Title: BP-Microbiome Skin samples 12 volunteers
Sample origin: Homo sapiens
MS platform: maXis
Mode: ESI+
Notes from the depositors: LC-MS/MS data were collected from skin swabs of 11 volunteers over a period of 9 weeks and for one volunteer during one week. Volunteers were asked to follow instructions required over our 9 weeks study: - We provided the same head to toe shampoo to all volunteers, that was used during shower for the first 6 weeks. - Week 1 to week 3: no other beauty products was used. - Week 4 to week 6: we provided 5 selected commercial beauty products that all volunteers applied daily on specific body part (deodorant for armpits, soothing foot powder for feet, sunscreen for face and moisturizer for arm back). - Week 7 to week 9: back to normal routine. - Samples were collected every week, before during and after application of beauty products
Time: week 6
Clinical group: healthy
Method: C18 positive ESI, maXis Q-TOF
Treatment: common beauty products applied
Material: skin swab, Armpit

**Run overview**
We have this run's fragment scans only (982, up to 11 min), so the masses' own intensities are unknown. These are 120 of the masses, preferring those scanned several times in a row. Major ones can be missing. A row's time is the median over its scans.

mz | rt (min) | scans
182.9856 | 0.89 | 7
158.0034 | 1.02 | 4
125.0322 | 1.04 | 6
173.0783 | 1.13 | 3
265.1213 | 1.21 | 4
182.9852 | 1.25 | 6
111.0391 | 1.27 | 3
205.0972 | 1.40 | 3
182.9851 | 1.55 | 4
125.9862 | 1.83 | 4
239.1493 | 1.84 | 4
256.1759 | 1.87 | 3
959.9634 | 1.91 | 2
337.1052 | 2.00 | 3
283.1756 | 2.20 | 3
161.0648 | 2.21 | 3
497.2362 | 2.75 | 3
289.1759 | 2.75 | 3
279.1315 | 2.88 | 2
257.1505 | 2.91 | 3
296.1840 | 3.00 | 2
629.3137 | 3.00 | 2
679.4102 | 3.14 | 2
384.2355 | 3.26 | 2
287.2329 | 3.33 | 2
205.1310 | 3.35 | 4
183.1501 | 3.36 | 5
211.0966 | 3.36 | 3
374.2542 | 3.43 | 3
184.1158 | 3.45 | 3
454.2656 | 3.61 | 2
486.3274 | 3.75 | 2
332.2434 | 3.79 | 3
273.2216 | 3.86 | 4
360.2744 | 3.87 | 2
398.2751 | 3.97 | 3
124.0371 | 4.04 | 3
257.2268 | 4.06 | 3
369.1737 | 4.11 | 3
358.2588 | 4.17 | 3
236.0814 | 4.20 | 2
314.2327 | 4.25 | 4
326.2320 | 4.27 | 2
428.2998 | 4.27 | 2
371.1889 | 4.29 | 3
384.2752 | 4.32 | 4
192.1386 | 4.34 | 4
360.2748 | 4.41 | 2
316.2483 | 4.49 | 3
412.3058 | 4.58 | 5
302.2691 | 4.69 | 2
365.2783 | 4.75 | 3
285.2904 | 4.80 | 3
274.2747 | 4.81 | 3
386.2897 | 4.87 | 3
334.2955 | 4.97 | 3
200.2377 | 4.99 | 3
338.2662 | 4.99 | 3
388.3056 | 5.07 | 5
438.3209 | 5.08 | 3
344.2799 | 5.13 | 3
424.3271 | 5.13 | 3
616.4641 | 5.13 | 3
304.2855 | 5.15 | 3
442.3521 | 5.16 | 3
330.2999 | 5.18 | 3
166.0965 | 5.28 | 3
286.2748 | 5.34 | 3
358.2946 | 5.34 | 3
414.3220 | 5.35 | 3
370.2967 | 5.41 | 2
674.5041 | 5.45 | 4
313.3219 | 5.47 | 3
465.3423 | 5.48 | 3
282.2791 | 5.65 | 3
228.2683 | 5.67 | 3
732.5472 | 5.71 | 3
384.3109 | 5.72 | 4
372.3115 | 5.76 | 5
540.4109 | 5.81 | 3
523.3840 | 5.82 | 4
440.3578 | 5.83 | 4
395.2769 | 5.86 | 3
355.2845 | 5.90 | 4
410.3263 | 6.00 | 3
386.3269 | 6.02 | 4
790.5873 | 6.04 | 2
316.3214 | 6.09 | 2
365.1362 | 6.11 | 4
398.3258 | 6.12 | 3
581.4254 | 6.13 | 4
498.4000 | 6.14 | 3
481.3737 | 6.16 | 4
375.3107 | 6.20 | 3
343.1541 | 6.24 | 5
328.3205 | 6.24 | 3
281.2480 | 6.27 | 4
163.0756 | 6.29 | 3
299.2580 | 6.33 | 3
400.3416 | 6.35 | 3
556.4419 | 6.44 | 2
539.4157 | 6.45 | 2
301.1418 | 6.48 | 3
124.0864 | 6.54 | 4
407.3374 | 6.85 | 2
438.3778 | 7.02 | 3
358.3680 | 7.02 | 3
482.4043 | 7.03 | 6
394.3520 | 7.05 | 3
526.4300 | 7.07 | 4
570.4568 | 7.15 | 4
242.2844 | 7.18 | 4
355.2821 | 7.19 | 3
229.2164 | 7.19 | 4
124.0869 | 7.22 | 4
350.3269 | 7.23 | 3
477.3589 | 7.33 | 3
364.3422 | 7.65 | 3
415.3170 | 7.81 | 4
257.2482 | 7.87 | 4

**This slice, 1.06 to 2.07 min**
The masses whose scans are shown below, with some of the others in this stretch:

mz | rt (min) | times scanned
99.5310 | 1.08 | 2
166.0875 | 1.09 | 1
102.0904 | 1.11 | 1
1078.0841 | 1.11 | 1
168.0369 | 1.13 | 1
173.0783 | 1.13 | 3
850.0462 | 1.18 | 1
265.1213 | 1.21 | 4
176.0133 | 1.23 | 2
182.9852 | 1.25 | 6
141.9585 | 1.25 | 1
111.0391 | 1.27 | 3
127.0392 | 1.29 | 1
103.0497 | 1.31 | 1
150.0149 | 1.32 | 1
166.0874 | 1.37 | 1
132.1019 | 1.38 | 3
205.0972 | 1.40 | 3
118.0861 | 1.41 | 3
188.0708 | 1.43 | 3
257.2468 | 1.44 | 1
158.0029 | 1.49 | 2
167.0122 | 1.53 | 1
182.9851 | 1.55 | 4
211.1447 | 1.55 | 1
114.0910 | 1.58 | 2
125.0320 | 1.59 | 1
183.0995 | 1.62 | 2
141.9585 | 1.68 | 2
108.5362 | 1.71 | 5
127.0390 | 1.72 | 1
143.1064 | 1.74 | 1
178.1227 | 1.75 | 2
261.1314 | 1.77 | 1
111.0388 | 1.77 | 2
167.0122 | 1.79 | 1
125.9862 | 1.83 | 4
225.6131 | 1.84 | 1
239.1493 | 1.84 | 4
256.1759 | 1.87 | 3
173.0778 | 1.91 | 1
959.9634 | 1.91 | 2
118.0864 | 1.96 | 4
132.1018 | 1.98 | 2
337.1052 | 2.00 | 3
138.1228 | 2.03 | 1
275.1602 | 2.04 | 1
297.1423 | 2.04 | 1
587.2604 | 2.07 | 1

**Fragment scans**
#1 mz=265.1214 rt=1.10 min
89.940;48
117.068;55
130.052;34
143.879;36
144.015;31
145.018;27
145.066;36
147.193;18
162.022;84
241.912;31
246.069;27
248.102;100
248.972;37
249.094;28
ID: Ion formula probably C10H21N2O4S+. This scan alone may not settle the call.

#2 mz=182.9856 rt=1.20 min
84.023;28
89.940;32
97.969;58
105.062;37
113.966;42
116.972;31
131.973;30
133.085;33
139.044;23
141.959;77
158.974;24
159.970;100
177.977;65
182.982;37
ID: Reads as inorganic or metal-containing ion. This scan alone may not settle the call.

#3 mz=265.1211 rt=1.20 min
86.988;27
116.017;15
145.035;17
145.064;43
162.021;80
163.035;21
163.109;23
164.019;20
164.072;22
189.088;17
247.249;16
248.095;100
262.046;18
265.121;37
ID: Ion formula probably C10H21N2O4S+. This scan alone may not settle the call.
Peaks: 116.017: C4H6NOS+; 145.064: C10H9O+; 162.021: C5H8NO3S+; 163.109: C6H15N2O3+; 164.072: C6H14NO2S+; 189.088: C7H13N2O4+ (loss of C3H8S); 248.095: C10H18NO4S+ (loss of NH3); 265.121: precursor

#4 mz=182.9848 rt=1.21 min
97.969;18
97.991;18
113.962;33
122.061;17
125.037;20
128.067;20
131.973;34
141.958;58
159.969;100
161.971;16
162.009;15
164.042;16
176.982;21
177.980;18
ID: Reads as inorganic or metal-containing ion. This scan alone may not settle the call.

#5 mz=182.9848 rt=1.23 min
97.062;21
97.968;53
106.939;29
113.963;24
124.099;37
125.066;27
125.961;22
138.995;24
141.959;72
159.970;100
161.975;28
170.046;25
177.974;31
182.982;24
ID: Reads as inorganic or metal-containing ion. This scan alone may not settle the call.

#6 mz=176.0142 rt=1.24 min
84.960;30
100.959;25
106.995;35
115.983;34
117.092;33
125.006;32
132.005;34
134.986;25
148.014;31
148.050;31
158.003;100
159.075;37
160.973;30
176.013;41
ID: Precursor loses H2O to 158.003. No formula scored well. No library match.

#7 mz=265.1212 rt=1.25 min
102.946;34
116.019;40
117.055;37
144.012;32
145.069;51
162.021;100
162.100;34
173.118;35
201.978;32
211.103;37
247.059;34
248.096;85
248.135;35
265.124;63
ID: Ion formula probably C10H21N2O4S+. This scan alone may not settle the call.
Peaks: 117.055: C5H9O3+; 144.012: C5H6NO2S+; 145.069: C7H13OS+; 162.021: C5H8NO3S+; 173.118: C9H17O3+ (loss of CH4N2OS); 248.096: C10H18NO4S+ (loss of NH3); 265.124: precursor

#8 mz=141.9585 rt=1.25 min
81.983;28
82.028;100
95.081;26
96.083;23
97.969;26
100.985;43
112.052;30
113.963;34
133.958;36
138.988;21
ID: Ion formula probably C4NO3S+. Another ion of the same compound would help confirm this. Some main peaks are unassigned, so the spectrum may be mixed.

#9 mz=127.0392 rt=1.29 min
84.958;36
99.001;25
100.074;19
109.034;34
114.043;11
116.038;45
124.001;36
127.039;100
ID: Ion formula probably C6H7O3+. This scan alone may not settle the call.

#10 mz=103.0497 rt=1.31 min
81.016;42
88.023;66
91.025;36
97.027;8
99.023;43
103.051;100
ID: Ion formula probably C3H7N2O2+.

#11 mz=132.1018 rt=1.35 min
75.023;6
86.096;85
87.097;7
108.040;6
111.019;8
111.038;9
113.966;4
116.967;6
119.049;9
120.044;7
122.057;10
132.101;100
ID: Likely formula C6H13NO2 ([M+H]+, ion C6H14NO2+). Likely class: Carboxylic acids and derivatives.
Candidates for C6H13NO2 [M+H]+, with the chance of each: Leucine, CC(C)CC(N)C(=O)O, p=21%; Isoleucine, CCC(C)C(N)C(=O)O, p=4%; not listed, p=75%
Peaks: 86.096: C5H12N+ (loss of CH2O2); 132.101: precursor

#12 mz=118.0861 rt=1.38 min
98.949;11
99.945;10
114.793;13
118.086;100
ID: Ion formula probably C5H12NO2+. This scan alone may not settle the call.

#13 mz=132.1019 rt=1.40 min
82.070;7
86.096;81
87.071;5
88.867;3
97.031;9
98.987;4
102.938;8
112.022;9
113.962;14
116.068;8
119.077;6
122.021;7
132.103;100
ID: Likely formula C6H13NO2 ([M+H]+, ion C6H14NO2+). Likely class: Carboxylic acids and derivatives. This scan alone may not settle the call.
Candidates for C6H13NO2 [M+H]+, with the chance of each: Leucine, CC(C)CC(N)C(=O)O, p=12%; Isoleucine, CCC(C)C(N)C(=O)O, p=6%; not listed, p=82%
Peaks: 86.096: C5H12N+ (loss of CH2O2); 132.103: precursor

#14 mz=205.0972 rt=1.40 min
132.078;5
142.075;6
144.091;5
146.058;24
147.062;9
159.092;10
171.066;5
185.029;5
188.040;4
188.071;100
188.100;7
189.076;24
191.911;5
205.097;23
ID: Likely Tryptophan, NC(Cc1c[nH]c2ccccc12)C(=O)O (C11H12N2O2, [M+H]+). Likely class: Indoles and derivatives. This scan alone may not settle the call.
Candidates for C11H12N2O2 [M+H]+, with the chance of each: Tryptophan, NC(Cc1c[nH]c2ccccc12)C(=O)O, p=87%; not listed, p=13%
Peaks: 159.092: C10H11N2+ tryptophan immonium; 188.071: C11H10NO2+ (loss of NH3); 205.097: precursor

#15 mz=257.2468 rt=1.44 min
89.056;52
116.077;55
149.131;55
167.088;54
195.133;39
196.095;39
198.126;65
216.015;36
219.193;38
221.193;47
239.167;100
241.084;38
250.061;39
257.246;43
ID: Ion formula probably C16H33O2+. This scan alone may not settle the call. Some main peaks are unassigned, so the spectrum may be mixed.

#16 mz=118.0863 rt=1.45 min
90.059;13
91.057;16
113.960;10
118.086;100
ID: Ion formula probably C5H12NO2+.

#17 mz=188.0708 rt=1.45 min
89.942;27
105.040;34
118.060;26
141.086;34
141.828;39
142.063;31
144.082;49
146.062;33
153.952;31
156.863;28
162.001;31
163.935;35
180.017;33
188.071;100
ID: Elutes with scan 14, and together they fit one molecule, C11H12N2O2, as [M+H]+ there and [M+H-NH3]+ here. That would make the ion C11H10NO2+.

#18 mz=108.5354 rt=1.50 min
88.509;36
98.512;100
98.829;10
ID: Reads as inorganic or metal-containing ion. This scan alone may not settle the call.

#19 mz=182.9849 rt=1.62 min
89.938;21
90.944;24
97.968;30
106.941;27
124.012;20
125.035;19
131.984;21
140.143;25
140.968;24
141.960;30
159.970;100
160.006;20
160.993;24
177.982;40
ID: Reads as inorganic or metal-containing ion. This scan alone may not settle the call.

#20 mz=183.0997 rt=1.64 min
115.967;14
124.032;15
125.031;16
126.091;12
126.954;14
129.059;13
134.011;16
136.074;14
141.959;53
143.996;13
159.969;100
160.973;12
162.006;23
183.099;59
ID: Reads as inorganic or metal-containing ion. This scan alone may not settle the call.

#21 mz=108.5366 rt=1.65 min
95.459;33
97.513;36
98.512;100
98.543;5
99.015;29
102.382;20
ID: Reads as inorganic or metal-containing ion. This scan alone may not settle the call.

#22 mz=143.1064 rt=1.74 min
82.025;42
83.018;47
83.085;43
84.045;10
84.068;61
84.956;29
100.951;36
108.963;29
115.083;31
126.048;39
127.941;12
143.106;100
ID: Likely formula C8H14O2 ([M+H]+, ion C8H15O2+). Some main peaks are unassigned, so the spectrum may be mixed.

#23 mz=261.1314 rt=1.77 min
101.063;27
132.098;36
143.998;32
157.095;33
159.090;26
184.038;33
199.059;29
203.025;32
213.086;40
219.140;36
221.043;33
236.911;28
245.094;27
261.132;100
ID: Ion formula probably C10H22NaO6+. Another ion of the same compound would help confirm this. Some main peaks are unassigned, so the spectrum may be mixed.

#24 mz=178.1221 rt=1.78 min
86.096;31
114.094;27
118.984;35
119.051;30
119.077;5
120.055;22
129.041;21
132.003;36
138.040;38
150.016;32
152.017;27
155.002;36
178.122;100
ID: Ion formula probably C11H16NO+. This scan alone may not settle the call. Some main peaks are unassigned, so the spectrum may be mixed.

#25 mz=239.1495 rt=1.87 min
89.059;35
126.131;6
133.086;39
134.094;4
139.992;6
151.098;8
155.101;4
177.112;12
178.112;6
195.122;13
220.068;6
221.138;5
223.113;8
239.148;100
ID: Likely pentaethylene glycol, OCCOCCOCCOCCOCCO (C10H22O6, [M+H]+). This scan alone may not settle the call.
Candidates for C10H22O6 [M+H]+, with the chance of each: pentaethylene glycol, OCCOCCOCCOCCOCCO, p=83%; not listed, p=17%
Peaks: 89.059: C4H9O2+ (piece *CCOCCO); 133.086: C6H13O3+ (piece *CCOCCOCCO); 177.112: C8H17O4+ (piece *CCOCCOCCOCCO); 195.122: C8H19O5+ (loss of C2H4O); 221.138: C10H21O5+ (loss of H2O); 239.148: precursor

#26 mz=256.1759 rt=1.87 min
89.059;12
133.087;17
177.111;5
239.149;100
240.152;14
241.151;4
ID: Elutes with scan 25, and the two masses fit one molecule, C10H22O6, as [M+H]+ there and [M+NH4]+ here. Likely pentaethylene glycol, OCCOCCOCCOCCOCCO (C10H22O6, [M+NH4]+).
Candidates for C10H22O6 [M+NH4]+, with the chance of each: pentaethylene glycol, OCCOCCOCCOCCOCCO, p=89%; not listed, p=11%
Peaks: 89.059: C4H9O2+ (piece *CCOCCO); 133.087: C6H13O3+ (piece *CCOCCOCCO); 177.111: C8H17O4+ (piece *CCOCCOCCOCCO); 239.149: C10H23O6+ (loss of NH3)

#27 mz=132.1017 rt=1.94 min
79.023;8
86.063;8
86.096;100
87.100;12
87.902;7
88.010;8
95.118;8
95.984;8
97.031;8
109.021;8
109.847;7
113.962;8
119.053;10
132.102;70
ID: Tentatively Leucine, CC(C)CC(N)C(=O)O or a related isomer (C6H13NO2, [M+H]+). This scan alone may not settle the call.
Peaks: 86.096: C5H12N+ (loss of CH2O2); 132.102: precursor

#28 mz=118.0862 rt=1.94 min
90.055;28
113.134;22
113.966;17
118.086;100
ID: The ion is C5H12NO2+.

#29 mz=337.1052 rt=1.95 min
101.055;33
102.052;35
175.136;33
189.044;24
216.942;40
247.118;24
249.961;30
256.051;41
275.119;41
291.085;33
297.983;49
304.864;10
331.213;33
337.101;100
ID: Ion formula probably C18H18NaO5+. Another ion of the same compound would help confirm this. Some main peaks are unassigned, so the spectrum may be mixed.

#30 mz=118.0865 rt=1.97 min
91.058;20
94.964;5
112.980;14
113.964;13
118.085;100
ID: The ion is C5H12NO2+.

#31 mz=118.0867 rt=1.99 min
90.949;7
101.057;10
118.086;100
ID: The ion is C5H12NO2+. This scan alone may not settle the call.

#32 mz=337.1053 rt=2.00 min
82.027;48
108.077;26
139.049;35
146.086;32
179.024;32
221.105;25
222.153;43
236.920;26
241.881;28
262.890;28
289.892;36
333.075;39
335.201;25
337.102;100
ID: Ion formula probably C18H18NaO5+. Another ion of the same compound would help confirm this. Some main peaks are unassigned, so the spectrum may be mixed.

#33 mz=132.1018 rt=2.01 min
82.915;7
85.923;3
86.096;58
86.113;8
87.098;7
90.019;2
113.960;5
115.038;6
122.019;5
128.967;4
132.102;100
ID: Likely formula C6H13NO2 ([M+H]+, ion C6H14NO2+). Likely class: Carboxylic acids and derivatives. This scan alone may not settle the call.
Candidates for C6H13NO2 [M+H]+, with the chance of each: Leucine, CC(C)CC(N)C(=O)O, p=21%; Isoleucine, CCC(C)C(N)C(=O)O, p=4%; not listed, p=75%
Peaks: 86.096: C5H12N+ (loss of CH2O2); 132.102: precursor

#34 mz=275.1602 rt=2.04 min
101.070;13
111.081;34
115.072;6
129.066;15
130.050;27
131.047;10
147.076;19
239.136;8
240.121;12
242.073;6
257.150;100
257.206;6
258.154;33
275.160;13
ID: Tentatively N(2)-(3-hydroxy-3-methylhexanoyl)-glutamine, CCCC(C)(O)CC(=O)NC(CCC(N)=O)C(=O)O (C12H22N2O5, [M+H]+). Likely class: Carboxylic acids and derivatives.
Candidates for C12H22N2O5 [M+H]+, with the chance of each: N(2)-(3-hydroxy-3-methylhexanoyl)-glutamine, CCCC(C)(O)CC(=O)NC(CCC(N)=O)C(=O)O, p=56%; not listed, p=44%
Peaks: 101.070: C4H9N2O+; 111.081: C7H11O+; 129.066: C5H9N2O2+; 130.050: C5H8NO3+; 147.076: C5H11N2O3+; 240.121: C12H18NO4+ (loss of H2O + NH3); 257.150: C12H21N2O4+ (loss of H2O); 275.160: precursor

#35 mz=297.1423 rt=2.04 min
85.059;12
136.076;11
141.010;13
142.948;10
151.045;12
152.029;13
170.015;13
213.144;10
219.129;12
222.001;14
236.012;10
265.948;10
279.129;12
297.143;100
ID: Comes out with scan 34, and the two masses fit one molecule, C12H22N2O5, as [M+H]+ there and [M+Na]+ here. The ion is then C12H22N2NaO5+.

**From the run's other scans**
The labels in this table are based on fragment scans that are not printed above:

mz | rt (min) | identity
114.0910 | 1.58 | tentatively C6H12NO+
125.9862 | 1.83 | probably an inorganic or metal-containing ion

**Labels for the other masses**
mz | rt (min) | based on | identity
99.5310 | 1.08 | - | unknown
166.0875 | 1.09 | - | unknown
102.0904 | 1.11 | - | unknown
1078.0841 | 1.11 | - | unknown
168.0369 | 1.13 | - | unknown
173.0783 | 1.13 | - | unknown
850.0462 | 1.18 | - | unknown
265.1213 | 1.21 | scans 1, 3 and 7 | tentatively C10H21N2O4S+
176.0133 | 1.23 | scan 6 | unknown
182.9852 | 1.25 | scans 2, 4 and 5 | probably an inorganic or metal-containing ion
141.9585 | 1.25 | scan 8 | tentatively C4NO3S+ (the spectrum may be mixed)
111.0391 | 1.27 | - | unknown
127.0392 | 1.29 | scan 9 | tentatively C6H7O3+
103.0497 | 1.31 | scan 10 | tentatively C3H7N2O2+
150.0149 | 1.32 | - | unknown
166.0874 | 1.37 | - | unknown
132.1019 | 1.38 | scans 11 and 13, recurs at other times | probably C6H13NO2 [M+H]+ (perhaps background, or a peak's tail)
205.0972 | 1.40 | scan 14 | likely Tryptophan, C11H12N2O2 [M+H]+
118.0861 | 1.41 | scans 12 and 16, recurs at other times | tentatively C5H12NO2+ (perhaps background, or a peak's tail)
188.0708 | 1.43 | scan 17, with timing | probably [M+H-NH3]+ of the molecule that gives 205.0972 (likely Tryptophan)
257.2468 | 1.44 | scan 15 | tentatively C16H33O2+ (the spectrum may be mixed)
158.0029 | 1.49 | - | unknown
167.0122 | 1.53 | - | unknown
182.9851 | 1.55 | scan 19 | probably an inorganic or metal-containing ion
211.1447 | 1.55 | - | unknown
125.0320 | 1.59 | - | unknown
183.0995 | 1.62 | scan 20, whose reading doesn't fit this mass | unknown
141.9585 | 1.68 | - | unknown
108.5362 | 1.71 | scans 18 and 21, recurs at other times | probably an inorganic or metal-containing ion (perhaps background, or a peak's tail)
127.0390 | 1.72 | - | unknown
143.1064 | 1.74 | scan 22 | probably C8H14O2 [M+H]+ (the spectrum may be mixed)
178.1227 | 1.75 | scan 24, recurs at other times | tentatively C11H16NO+ (the spectrum may be mixed) (perhaps background, or a peak's tail)
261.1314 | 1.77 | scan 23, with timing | probably [M+Na]+ of the molecule that gives 239.1493 (likely pentaethylene glycol), usually a lab contaminant
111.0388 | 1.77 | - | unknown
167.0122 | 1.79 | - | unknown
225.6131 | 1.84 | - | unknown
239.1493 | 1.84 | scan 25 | likely pentaethylene glycol, C10H22O6 [M+H]+, usually a lab contaminant
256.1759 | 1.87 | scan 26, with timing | probably [M+NH4]+ of the molecule that gives 239.1493 (likely pentaethylene glycol), usually a lab contaminant
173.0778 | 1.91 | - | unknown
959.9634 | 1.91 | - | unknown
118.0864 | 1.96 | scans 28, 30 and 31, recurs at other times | probably C5H12NO2+ (perhaps background, or a peak's tail)
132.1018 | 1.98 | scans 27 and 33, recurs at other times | tentatively Leucine or an isomer, C6H13NO2 [M+H]+ (perhaps background, or a peak's tail)
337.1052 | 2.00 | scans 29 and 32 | tentatively C18H18NaO5+ (the spectrum may be mixed)
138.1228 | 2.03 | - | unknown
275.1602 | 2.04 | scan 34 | tentatively N(2)-(3-hydroxy-3-methylhexanoyl)-glutamine, C12H22N2O5 [M+H]+
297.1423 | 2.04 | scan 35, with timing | probably [M+Na]+ of the molecule that gives 275.1602 (tentatively N(2)-(3-hydroxy-3-methylhexanoyl)-glutamine)
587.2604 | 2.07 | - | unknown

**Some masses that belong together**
- At 1.40 min, 2 masses probably come from one molecule, likely Tryptophan (C11H12N2O2): 205.0972 [M+H]+ and 188.0708 [M+H-NH3]+.
- At 1.84 min, 3 masses probably come from one molecule, likely pentaethylene glycol (C10H22O6), usually a lab contaminant: 239.1493 [M+H]+, 261.1314 [M+Na]+ and 256.1759 [M+NH4]+.
- At 2.04 min, 2 masses probably come from one molecule, tentatively N(2)-(3-hydroxy-3-methylhexanoyl)-glutamine (C12H22N2O5): 275.1602 [M+H]+ and 297.1423 [M+Na]+.